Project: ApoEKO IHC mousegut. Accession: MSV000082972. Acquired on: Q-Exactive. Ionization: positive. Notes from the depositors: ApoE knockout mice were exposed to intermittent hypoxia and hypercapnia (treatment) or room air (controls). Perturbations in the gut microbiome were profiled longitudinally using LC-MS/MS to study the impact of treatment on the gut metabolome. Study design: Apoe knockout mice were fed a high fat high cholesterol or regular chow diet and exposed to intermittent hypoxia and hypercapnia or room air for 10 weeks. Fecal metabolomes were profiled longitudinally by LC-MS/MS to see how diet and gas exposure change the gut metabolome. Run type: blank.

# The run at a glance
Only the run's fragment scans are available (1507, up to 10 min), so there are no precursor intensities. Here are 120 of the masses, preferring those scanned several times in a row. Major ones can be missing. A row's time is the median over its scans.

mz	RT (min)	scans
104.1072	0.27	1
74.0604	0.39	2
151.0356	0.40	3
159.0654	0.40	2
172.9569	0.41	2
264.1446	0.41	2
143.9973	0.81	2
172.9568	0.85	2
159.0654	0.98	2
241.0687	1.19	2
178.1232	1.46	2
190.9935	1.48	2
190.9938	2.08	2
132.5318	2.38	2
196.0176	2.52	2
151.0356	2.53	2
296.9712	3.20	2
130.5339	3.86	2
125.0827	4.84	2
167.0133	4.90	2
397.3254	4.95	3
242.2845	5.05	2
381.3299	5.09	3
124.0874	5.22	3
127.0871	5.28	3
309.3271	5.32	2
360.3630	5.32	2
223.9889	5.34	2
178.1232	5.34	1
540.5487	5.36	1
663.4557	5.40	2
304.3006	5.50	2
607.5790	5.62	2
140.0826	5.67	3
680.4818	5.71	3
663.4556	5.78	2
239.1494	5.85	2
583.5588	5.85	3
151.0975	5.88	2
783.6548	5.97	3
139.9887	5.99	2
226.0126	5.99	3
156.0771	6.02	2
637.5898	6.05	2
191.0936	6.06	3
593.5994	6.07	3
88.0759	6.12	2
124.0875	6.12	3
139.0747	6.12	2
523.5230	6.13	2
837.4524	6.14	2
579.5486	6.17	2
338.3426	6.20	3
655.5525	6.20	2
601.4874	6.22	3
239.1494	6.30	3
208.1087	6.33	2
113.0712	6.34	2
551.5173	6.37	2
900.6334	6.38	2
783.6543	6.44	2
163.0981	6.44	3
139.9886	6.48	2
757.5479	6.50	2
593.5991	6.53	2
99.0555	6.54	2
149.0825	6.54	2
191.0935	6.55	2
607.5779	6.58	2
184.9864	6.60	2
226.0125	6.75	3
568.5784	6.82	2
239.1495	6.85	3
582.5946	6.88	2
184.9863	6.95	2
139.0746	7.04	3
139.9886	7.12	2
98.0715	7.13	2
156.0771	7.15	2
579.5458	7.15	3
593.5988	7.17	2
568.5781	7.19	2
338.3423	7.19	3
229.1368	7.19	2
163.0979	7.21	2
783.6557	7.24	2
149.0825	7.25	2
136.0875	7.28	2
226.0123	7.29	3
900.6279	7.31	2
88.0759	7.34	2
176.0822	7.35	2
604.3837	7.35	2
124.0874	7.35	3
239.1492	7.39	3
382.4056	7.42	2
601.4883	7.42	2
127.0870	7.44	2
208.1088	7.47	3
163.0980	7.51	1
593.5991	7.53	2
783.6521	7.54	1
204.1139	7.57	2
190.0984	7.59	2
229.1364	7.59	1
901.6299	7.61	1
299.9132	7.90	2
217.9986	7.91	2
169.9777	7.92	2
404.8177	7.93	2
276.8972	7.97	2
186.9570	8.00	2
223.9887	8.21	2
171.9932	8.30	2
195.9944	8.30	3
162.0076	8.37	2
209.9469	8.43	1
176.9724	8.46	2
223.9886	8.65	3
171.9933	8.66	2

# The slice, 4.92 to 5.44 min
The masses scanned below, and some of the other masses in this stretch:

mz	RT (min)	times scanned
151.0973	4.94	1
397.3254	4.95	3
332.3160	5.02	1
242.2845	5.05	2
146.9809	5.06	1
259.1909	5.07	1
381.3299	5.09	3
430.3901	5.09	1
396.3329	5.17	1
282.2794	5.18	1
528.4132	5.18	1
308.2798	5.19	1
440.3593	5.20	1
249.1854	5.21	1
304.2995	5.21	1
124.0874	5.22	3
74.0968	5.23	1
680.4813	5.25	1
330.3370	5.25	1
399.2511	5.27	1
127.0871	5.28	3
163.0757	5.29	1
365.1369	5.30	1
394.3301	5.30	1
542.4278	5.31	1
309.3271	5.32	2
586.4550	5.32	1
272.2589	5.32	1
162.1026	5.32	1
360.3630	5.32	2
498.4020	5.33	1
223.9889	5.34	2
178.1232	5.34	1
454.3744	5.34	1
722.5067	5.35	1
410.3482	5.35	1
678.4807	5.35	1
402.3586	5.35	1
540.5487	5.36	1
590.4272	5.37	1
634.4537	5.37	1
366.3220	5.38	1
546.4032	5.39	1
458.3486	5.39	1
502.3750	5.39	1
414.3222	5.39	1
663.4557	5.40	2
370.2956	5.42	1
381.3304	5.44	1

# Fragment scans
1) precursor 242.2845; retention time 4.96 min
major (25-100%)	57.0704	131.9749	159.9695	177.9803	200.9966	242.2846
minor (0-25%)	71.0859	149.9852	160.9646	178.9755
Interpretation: The ion is C16H36N+. Some main peaks are unassigned, so the spectrum may be mixed.

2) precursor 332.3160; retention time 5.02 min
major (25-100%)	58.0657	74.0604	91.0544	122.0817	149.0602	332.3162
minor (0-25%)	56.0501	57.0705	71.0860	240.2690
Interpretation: The ion is C19H42NO3+. (p = 0.95). Likely class: Organonitrogen compounds.
Candidates for C19H42NO3 [M]+, with the chance of each: CCCCCCCCCCCCCCC[N+](O)(CCO)CCO (in silico): 0.15; none of these: 0.85
Fragment ions: m/z 56.0501 C3H6N+; m/z 57.0705 C4H9+; m/z 58.0657 C3H8N+; m/z 71.0860 C5H11+; m/z 74.0604 C3H8NO+; m/z 91.0544 C7H7+; m/z 122.0817 C4H12NO3+; m/z 240.2690 C16H34N+; m/z 332.3162 precursor

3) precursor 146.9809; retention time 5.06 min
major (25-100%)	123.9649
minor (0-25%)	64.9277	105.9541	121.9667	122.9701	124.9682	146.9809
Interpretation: Probably not a sample metabolite as such: magnesium adduct ion, MgC2H4N2O2Cl+. (p = 0.69)

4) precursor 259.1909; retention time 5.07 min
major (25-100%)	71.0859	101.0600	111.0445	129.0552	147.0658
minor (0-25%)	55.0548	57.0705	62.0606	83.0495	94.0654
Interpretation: Likely Mono(2-ethylhexyl) adipate, CCCCC(CC)COC(=O)CCCCC(=O)O or a close isomer (C14H26O4, [M+H]+). (p = 0.82). Likely class: Fatty Acyls.
Candidates for C14H26O4 [M+H]+, with the chance of each: Mono(2-ethylhexyl) adipate, CCCCC(CC)COC(=O)CCCCC(=O)O: 0.40; Diisobutyl adipate, CC(C)COC(=O)CCCCC(=O)OCC(C)C: 0.04; none of these: 0.56
Fragment ions: m/z 55.0548 C4H7+; m/z 57.0705 C4H9+; m/z 71.0859 C5H11+; m/z 83.0495 C5H7O+; m/z 101.0600 C5H9O2+; m/z 111.0445 C6H7O2+; m/z 129.0552 C6H9O3+; m/z 147.0658 C6H11O4+

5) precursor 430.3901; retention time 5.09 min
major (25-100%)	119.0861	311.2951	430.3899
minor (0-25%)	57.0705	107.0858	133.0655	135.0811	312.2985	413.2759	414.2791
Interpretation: [M]+ of C25H52NO4; a weak lead is bis(2-hydroxyethyl)-methyl-(2-octadecanoyloxyethyl)azanium, CCCCCCCCCCCCCCCCCC(=O)OCC[N+](C)(CCO)CCO or something close to it. (p = 0.54).
Fragment ions: m/z 107.0858 C8H11+; m/z 119.0861 C9H11+; m/z 133.0655 C9H9O+; m/z 135.0811 C9H11O+; m/z 311.2951 C20H39O2+; m/z 430.3899 precursor

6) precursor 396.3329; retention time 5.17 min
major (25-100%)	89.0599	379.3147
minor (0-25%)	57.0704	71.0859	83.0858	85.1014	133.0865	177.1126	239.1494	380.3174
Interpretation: C20H46NO6+; most likely C20H42O6 as [M+NH4]+. No structure assigned. Some main peaks are unassigned, so the spectrum may be mixed.

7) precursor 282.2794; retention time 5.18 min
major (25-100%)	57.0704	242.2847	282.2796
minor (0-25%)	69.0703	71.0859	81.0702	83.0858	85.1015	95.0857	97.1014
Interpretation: Ion formula probably C18H36NO+. (p = 0.61).
Fragment ions: m/z 57.0704 C4H9+; m/z 69.0703 C5H9+; m/z 71.0859 C5H11+; m/z 81.0702 C6H9+; m/z 83.0858 C6H11+; m/z 85.1015 C6H13+; m/z 95.0857 C7H11+; m/z 97.1014 C7H13+; m/z 282.2796 precursor

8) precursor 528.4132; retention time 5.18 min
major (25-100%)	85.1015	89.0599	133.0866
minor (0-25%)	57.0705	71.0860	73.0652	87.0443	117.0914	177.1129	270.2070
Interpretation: Likely CCCCCCCCCCOCCOCCOCCOCCOCCOCCOCCOCCO or a close isomer (C26H54O9, [M+NH4]+). (p = 0.70). Likely class: Organooxygen compounds.
Fragment ions: m/z 57.0705 C4H9+; m/z 71.0860 C5H11+; m/z 85.1015 C6H13+; m/z 87.0443 C4H7O2+; m/z 89.0599 C4H9O2+; m/z 117.0914 C6H13O2+; m/z 133.0866 C6H13O3+; m/z 177.1129 C8H17O4+

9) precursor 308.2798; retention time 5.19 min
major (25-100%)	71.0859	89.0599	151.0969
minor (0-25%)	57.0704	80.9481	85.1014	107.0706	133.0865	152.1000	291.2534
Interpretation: C16H38NO4+; most likely C16H34O4 as [M+NH4]+. No structure assigned. (p = 0.97). Likely class: Organooxygen compounds.
Candidates for C16H34O4 [M+NH4]+, with the chance of each: 2-[2-(2-decoxyethoxy)ethoxy]ethanol, CCCCCCCCCCOCCOCCOCCO: 0.49; 2-[2-[2-(8-methylnonoxy)ethoxy]ethoxy]ethanol, CC(C)CCCCCCCOCCOCCOCCO: 0.14; 2-[2-[2-(3-methylnonoxy)ethoxy]ethoxy]ethanol, CCCCCCC(C)CCOCCOCCOCCO: 0.06; 2-[2-[2-(7-methylnonoxy)ethoxy]ethoxy]ethanol, CCC(C)CCCCCCOCCOCCOCCO: 0.04; none of these: 0.27
Fragment ions: m/z 57.0704 C4H9+; m/z 71.0859 C5H11+; m/z 85.1014 C6H13+; m/z 107.0706 C4H11O3+; m/z 151.0969 C6H15O4+; m/z 291.2534 C16H35O4+

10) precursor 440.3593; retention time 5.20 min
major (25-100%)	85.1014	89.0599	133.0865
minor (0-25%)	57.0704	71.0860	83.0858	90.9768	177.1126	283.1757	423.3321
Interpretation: [M+NH4]+ of C22H46O7; a weak lead is CCCCCCCCCCOCCOCCOCCOCCOCCOCCO or something close to it. (p = 0.63). Likely class: Organooxygen compounds.
Fragment ions: m/z 57.0704 C4H9+; m/z 71.0860 C5H11+; m/z 85.1014 C6H13+; m/z 89.0599 C4H9O2+; m/z 133.0865 C6H13O3+; m/z 177.1126 C8H17O4+; m/z 283.1757 C12H27O7+; m/z 423.3321 C22H47O7+

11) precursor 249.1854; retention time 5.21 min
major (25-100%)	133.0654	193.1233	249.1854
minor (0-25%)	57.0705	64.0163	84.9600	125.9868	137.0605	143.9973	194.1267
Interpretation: C16H25O2+; most likely C16H24O2 as [M+H]+. No structure assigned. (p = 0.96).
Candidates for C16H24O2 [M+H]+, with the chance of each: 3',5'-Bis(tert-butyl)-4'-hydroxyacetophenone, CC(=O)c1cc(C(C)(C)C)c(O)c(C(C)(C)C)c1: 0.41; 1-(3,5-dibutyl-4-hydroxyphenyl)ethanone, CCCCc1cc(C(C)=O)cc(CCCC)c1O: 0.03; none of these: 0.56
Fragment ions: m/z 57.0705 C4H9+; m/z 133.0654 C9H9O+; m/z 137.0605 C8H9O2+; m/z 193.1233 C12H17O2+; m/z 249.1854 precursor

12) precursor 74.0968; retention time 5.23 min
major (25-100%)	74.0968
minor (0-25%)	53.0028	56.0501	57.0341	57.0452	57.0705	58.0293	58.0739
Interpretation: The ion is C4H12N+. Possibly formed in the source.

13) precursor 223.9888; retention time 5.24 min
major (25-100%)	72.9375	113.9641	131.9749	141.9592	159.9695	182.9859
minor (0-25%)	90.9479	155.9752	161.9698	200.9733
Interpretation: Likely inorganic or metal-containing ion. (p = 0.80)

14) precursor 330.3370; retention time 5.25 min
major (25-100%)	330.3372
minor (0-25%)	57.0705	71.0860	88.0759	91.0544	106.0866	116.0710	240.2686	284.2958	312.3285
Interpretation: The ion is C20H44NO2+. (p = 1.00).
Fragment ions: m/z 57.0705 C4H9+; m/z 71.0860 C5H11+; m/z 240.2686 C16H34N+; m/z 284.2958 C18H38NO+; m/z 330.3372 precursor

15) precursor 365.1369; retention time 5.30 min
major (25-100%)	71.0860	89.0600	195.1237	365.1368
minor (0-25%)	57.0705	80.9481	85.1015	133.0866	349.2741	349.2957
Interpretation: Ion formula probably C20H22NaO5+. The call may need more than this one scan. (p = 0.55).
Fragment ions: m/z 57.0705 C4H9+; m/z 71.0860 C5H11+; m/z 85.1015 C6H13+; m/z 365.1368 precursor

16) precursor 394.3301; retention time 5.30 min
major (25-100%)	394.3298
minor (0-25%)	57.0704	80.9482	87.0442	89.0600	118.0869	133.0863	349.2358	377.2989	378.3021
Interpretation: The ion is C22H45NNaO3+. Another ion of the same compound would help confirm this.

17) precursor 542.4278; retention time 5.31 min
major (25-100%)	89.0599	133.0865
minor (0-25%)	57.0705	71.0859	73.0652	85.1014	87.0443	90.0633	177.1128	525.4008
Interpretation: [M+NH4]+ of C27H56O9; a weak lead is CCCCCCCCCCCOCCOCCOCCOCCOCCOCCOCCOCCO or something close to it. (p = 0.60). Likely class: Organooxygen compounds.
Fragment ions: m/z 57.0705 C4H9+; m/z 71.0859 C5H11+; m/z 73.0652 C4H9O+; m/z 85.1014 C6H13+; m/z 87.0443 C4H7O2+; m/z 89.0599 C4H9O2+; m/z 133.0865 C6H13O3+; m/z 177.1128 C8H17O4+; m/z 525.4008 C27H57O9+

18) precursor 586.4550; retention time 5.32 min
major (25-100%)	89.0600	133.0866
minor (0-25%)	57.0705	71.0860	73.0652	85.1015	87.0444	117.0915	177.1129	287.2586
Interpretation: [M+NH4]+ of C29H60O10; a weak lead is CCCCCCCCCCCOCCOCCOCCOCCOCCOCCOCCOCCOCCO or something close to it. (p = 0.62). Likely class: Organooxygen compounds.
Fragment ions: m/z 57.0705 C4H9+; m/z 71.0860 C5H11+; m/z 73.0652 C4H9O+; m/z 85.1015 C6H13+; m/z 87.0444 C4H7O2+; m/z 89.0600 C4H9O2+; m/z 117.0915 C6H13O2+; m/z 133.0866 C6H13O3+; m/z 177.1129 C8H17O4+; m/z 287.2586 C17H35O3+

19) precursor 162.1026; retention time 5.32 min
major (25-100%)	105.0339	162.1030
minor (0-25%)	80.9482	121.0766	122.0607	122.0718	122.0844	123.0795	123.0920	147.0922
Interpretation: Ion formula probably C9H12N3+. The call may need more than this one scan.

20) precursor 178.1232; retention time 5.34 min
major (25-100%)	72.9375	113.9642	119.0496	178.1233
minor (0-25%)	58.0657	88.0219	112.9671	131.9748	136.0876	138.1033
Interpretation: Ion formula probably C11H16NO+. The call may need more than this one scan.

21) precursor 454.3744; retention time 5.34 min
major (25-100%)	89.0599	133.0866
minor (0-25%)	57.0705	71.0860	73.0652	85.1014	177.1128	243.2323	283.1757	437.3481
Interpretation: [M+NH4]+ of C23H48O7; a weak lead is CCCCCCCCCCCOCCOCCOCCOCCOCCOCCO or something close to it. (p = 0.67). Likely class: Organooxygen compounds.
Fragment ions: m/z 57.0705 C4H9+; m/z 71.0860 C5H11+; m/z 73.0652 C4H9O+; m/z 85.1014 C6H13+; m/z 89.0599 C4H9O2+; m/z 133.0866 C6H13O3+; m/z 177.1128 C8H17O4+; m/z 243.2323 C15H31O2+; m/z 283.1757 C12H27O7+; m/z 437.3481 C23H49O7+

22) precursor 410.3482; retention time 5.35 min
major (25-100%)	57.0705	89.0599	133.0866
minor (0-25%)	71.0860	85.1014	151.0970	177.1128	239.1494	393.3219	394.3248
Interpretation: [M+NH4]+ of C21H44O6; a weak lead is 2-[2-[2-[2-(2-undecoxyethoxy)ethoxy]ethoxy]ethoxy]ethanol, CCCCCCCCCCCOCCOCCOCCOCCOCCO or something close to it. (p = 0.57). Likely class: Organooxygen compounds.
Fragment ions: m/z 57.0705 C4H9+; m/z 71.0860 C5H11+; m/z 85.1014 C6H13+; m/z 151.0970 C6H15O4+; m/z 239.1494 C10H23O6+; m/z 393.3219 C21H45O6+

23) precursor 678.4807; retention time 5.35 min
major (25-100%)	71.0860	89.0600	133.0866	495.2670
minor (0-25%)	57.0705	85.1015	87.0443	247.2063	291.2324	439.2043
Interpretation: C35H68NO11+; most likely C35H64O11 as [M+NH4]+. No structure assigned. (p = 0.95). Likely class: Phenol ethers.
Candidates for C35H64O11 [M+NH4]+, with the chance of each: CCCCCCCCCc1ccc(OCCOCCOCCOCCOCCOCCOCCOCCOCCOCCO)cc1: 0.29; CCCCCCC(C)(C)c1ccc(OCCOCCOCCOCCOCCOCCOCCOCCOCCOCCO)cc1: 0.14; CC(C)C(C)CC(C)(C)c1ccc(OCCOCCOCCOCCOCCOCCOCCOCCOCCOCCO)cc1: 0.06; CC(C)CCCCCCc1ccc(OCCOCCOCCOCCOCCOCCOCCOCCOCCOCCO)cc1: 0.03; none of these: 0.48
Fragment ions: m/z 57.0705 C4H9+; m/z 71.0860 C5H11+; m/z 85.1015 C6H13+; m/z 87.0443 C4H7O2+; m/z 89.0600 C4H9O2+; m/z 133.0866 C6H13O3+; m/z 247.2063 C17H27O+; m/z 291.2324 C19H31O2+

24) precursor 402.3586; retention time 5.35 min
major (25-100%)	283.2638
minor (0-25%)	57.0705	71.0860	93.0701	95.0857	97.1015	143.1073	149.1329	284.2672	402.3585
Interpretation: [M]+ of C23H48NO4; a weak lead is 2-hexadecanoyloxyethyl-bis(2-hydroxyethyl)-methylazanium, CCCCCCCCCCCCCCCC(=O)OCC[N+](C)(CCO)CCO or something close to it. (p = 0.69).
Fragment ions: m/z 143.1073 C8H15O2+; m/z 283.2638 C18H35O2+; m/z 402.3585 precursor

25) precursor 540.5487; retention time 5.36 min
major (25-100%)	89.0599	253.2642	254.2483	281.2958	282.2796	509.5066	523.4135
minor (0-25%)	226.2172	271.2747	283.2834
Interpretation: Neutral losses: CH5N to 509.5066. Formula: undetermined. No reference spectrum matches.

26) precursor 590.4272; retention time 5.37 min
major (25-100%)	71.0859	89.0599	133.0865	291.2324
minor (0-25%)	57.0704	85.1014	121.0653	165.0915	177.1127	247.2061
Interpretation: [M+NH4]+ of C31H56O9; a weak lead is CCCCCCCCCc1ccc(OCCOCCOCCOCCOCCOCCOCCOCCO)cc1 or something close to it. (p = 0.53). Likely class: Phenol ethers.
Candidates for C31H56O9 [M+NH4]+, with the chance of each: CCCCCCCCCc1ccc(OCCOCCOCCOCCOCCOCCOCCOCCO)cc1: 0.42; CCCCCCC(C)(C)c1ccc(OCCOCCOCCOCCOCCOCCOCCOCCO)cc1: 0.07; CCC(C)CCC(CC)c1ccc(OCCOCCOCCOCCOCCOCCOCCOCCO)cc1: 0.03; none of these: 0.48
Fragment ions: m/z 57.0704 C4H9+; m/z 71.0859 C5H11+; m/z 85.1014 C6H13+; m/z 121.0653 C8H9O+; m/z 165.0915 C10H13O2+; m/z 247.2061 C17H27O+; m/z 291.2324 C19H31O2+

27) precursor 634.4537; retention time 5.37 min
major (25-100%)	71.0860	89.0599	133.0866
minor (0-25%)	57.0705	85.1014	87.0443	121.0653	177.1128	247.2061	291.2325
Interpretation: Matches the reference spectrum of Nonoxynol-9. Formula C33H60O10, ion [M+NH4]+, structure CCCCCCCCCc1ccc(OCCOCCOCCOCCOCCOCCOCCOCCOCCO)cc1. Belongs to Benzenoids / Phenol ethers.
Fragment ions: m/z 57.0705 C4H9+ (*CCCC); m/z 71.0860 C5H11+ (*CCCCC); m/z 85.1014 C6H13+ (*CCCCCC); m/z 87.0443 C4H7O2+; m/z 89.0599 C4H9O2+ (*CCOCCO); m/z 121.0653 C8H9O+; m/z 133.0866 C6H13O3+ (*CCOCCOCCO); m/z 177.1128 C8H17O4+ (*CCOCCOCCOCCO); m/z 247.2061 C17H27O+ (*CCOc1ccc(CCCCCCCCC)cc1); m/z 291.2325 C19H31O2+ (*CCOCCOc1ccc(CCCCCCCCC)cc1)

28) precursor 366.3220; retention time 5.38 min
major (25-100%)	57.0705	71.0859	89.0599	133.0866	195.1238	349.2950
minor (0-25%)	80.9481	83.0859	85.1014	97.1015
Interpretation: C19H44NO5+; most likely C19H40O5 as [M+NH4]+. No structure assigned. (p = 0.97). Likely class: Organooxygen compounds.
Candidates for C19H40O5 [M+NH4]+, with the chance of each: 2-[2-[2-(2-undecoxyethoxy)ethoxy]ethoxy]ethanol, CCCCCCCCCCCOCCOCCOCCOCCO: 0.50; 2-[2-[2-[2-(9-methyldecoxy)ethoxy]ethoxy]ethoxy]ethanol, CC(C)CCCCCCCCOCCOCCOCCOCCO: 0.04; none of these: 0.46
Fragment ions: m/z 57.0705 C4H9+; m/z 71.0859 C5H11+; m/z 83.0859 C6H11+; m/z 85.1014 C6H13+; m/z 97.1015 C7H13+; m/z 195.1238 C8H19O5+; m/z 349.2950 C19H41O5+

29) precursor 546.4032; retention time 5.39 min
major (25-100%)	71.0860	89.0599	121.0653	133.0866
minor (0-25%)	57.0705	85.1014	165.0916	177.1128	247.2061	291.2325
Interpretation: [M+NH4]+ of C29H52O8; a weak lead is CCCCCCCCCc1ccc(OCCOCCOCCOCCOCCOCCOCCO)cc1 or something close to it. (p = 0.52). Likely class: Benzene and substituted derivatives.
Candidates for C29H52O8 [M+NH4]+, with the chance of each: CCCCCCCCCc1ccc(OCCOCCOCCOCCOCCOCCOCCO)cc1: 0.22; CCCCCCC(C)(C)c1ccc(OCCOCCOCCOCCOCCOCCOCCO)cc1: 0.18; none of these: 0.60
Fragment ions: m/z 57.0705 C4H9+; m/z 71.0860 C5H11+; m/z 85.1014 C6H13+; m/z 121.0653 C8H9O+; m/z 165.0916 C10H13O2+; m/z 247.2061 C17H27O+; m/z 291.2325 C19H31O2+

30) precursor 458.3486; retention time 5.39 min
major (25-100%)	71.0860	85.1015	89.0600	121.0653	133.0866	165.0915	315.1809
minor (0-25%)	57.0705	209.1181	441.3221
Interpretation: C25H48NO6+; most likely C25H44O6 as [M+NH4]+. No structure assigned. (p = 0.98). Likely class: Benzene and substituted derivatives.
Candidates for C25H44O6 [M+NH4]+, with the chance of each: CCCCCCC(C)(C)c1ccc(OCCOCCOCCOCCOCCO)cc1: 0.28; CCCCCCCCCc1ccc(OCCOCCOCCOCCOCCO)cc1: 0.14; none of these: 0.58
Fragment ions: m/z 57.0705 C4H9+; m/z 71.0860 C5H11+; m/z 85.1015 C6H13+; m/z 121.0653 C8H9O+; m/z 165.0915 C10H13O2+; m/z 209.1181 C12H17O3+; m/z 315.1809 C16H27O6+; m/z 441.3221 C25H45O6+

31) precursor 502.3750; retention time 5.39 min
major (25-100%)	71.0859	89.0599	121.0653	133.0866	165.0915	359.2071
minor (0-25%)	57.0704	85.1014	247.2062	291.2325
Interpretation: The ion is C27H52NO7+. (p = 1.00). Likely class: Benzene and substituted derivatives.
Fragment ions: m/z 57.0704 C4H9+; m/z 71.0859 C5H11+; m/z 85.1014 C6H13+; m/z 121.0653 C8H9O+; m/z 165.0915 C10H13O2+; m/z 247.2062 C17H27O+; m/z 359.2071 C18H31O7+

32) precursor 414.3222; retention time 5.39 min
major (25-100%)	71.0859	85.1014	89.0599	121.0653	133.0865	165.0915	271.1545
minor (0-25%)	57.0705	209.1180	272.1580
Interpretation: [M+NH4]+ of C23H40O5; a weak lead is nonoxynol 4, CCCCCCCCCc1ccc(OCCOCCOCCOCCO)cc1 or something close to it. (p = 0.51).
Fragment ions: m/z 57.0705 C4H9+; m/z 71.0859 C5H11+; m/z 85.1014 C6H13+; m/z 121.0653 C8H9O+; m/z 165.0915 C10H13O2+; m/z 209.1180 C12H17O3+; m/z 271.1545 C14H23O5+

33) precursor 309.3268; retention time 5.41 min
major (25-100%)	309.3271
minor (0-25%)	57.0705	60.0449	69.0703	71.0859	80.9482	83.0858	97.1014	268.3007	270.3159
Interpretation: Candidate ion formulas, none certain: C20H41N2+, score 0.51. If C20H41N2+: assigned product ions: 270.3159 C18H40N+, 268.3007 C18H38N+, 97.1014 C7H13+, 83.0858 C6H11+, 71.0859 C5H11+, 69.0703 C5H9+, 57.0705 C4H9+. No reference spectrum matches.

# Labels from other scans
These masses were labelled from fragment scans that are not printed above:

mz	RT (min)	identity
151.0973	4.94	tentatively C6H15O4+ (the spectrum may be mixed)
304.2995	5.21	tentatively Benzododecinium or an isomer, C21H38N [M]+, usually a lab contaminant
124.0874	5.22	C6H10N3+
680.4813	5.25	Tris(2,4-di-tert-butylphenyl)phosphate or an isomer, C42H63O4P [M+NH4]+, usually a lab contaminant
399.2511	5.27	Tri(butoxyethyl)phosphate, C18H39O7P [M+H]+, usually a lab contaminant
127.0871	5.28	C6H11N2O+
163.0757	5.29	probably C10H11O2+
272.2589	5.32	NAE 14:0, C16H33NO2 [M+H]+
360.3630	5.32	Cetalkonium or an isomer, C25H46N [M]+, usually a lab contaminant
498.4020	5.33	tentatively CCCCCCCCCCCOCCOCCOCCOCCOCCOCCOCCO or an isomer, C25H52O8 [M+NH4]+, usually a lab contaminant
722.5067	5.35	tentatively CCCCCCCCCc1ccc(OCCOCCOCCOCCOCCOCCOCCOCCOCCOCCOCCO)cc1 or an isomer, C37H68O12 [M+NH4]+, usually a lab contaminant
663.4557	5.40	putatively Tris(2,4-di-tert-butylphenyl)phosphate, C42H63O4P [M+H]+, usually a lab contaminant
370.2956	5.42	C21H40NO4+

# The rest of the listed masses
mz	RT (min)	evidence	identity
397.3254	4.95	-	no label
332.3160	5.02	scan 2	C19H42NO3+
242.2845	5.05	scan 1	probably C16H36N+ (the spectrum may be mixed)
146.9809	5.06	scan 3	probably a magnesium adduct ion
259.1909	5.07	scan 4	likely Mono(2-ethylhexyl) adipate or an isomer, C14H26O4 [M+H]+, usually a lab contaminant
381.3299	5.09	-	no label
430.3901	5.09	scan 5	tentatively bis(2-hydroxyethyl)-methyl-(2-octadecanoyloxyethyl)azanium or an isomer, C25H52NO4 [M]+, usually a lab contaminant
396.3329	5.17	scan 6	probably C20H42O6 [M+NH4]+ (the spectrum may be mixed)
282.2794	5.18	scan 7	tentatively C18H36NO+
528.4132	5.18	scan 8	likely CCCCCCCCCCOCCOCCOCCOCCOCCOCCOCCOCCO or an isomer, C26H54O9 [M+NH4]+, usually a lab contaminant
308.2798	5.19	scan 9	probably C16H34O4 [M+NH4]+
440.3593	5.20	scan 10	tentatively CCCCCCCCCCOCCOCCOCCOCCOCCOCCO or an isomer, C22H46O7 [M+NH4]+, usually a lab contaminant
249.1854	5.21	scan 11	probably C16H24O2 [M+H]+
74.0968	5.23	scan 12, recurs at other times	probably C4H12N+ (perhaps background, or a peak's tail)
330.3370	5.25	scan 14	C20H44NO2+
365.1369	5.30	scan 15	tentatively C20H22NaO5+
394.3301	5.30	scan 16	probably C22H45NNaO3+
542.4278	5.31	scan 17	tentatively CCCCCCCCCCCOCCOCCOCCOCCOCCOCCOCCOCCO or an isomer, C27H56O9 [M+NH4]+, usually a lab contaminant
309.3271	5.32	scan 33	no label
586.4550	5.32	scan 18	tentatively CCCCCCCCCCCOCCOCCOCCOCCOCCOCCOCCOCCOCCO or an isomer, C29H60O10 [M+NH4]+, usually a lab contaminant
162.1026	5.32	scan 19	tentatively C9H12N3+
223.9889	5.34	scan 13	probably an inorganic or metal-containing ion
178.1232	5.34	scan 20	tentatively C11H16NO+
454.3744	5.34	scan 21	tentatively CCCCCCCCCCCOCCOCCOCCOCCOCCOCCO or an isomer, C23H48O7 [M+NH4]+, usually a lab contaminant
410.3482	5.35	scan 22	tentatively 2-[2-[2-[2-(2-undecoxyethoxy)ethoxy]ethoxy]ethoxy]ethanol or an isomer, C21H44O6 [M+NH4]+, usually a lab contaminant
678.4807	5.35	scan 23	probably C35H64O11 [M+NH4]+
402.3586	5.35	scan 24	tentatively 2-hexadecanoyloxyethyl-bis(2-hydroxyethyl)-methylazanium or an isomer, C23H48NO4 [M]+, usually a lab contaminant
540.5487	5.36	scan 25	no label
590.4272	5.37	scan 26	tentatively CCCCCCCCCc1ccc(OCCOCCOCCOCCOCCOCCOCCOCCO)cc1 or an isomer, C31H56O9 [M+NH4]+, usually a lab contaminant
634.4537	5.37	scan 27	putatively Nonoxynol-9, C33H60O10 [M+NH4]+, usually a lab contaminant
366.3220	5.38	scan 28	probably C19H40O5 [M+NH4]+, in a PEG-type series, so probably a contaminant
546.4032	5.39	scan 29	tentatively CCCCCCCCCc1ccc(OCCOCCOCCOCCOCCOCCOCCO)cc1 or an isomer, C29H52O8 [M+NH4]+, usually a lab contaminant
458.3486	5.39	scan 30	probably C25H44O6 [M+NH4]+
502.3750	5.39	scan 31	C27H52NO7+
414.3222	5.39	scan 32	tentatively nonoxynol 4 or an isomer, C23H40O5 [M+NH4]+, usually a lab contaminant
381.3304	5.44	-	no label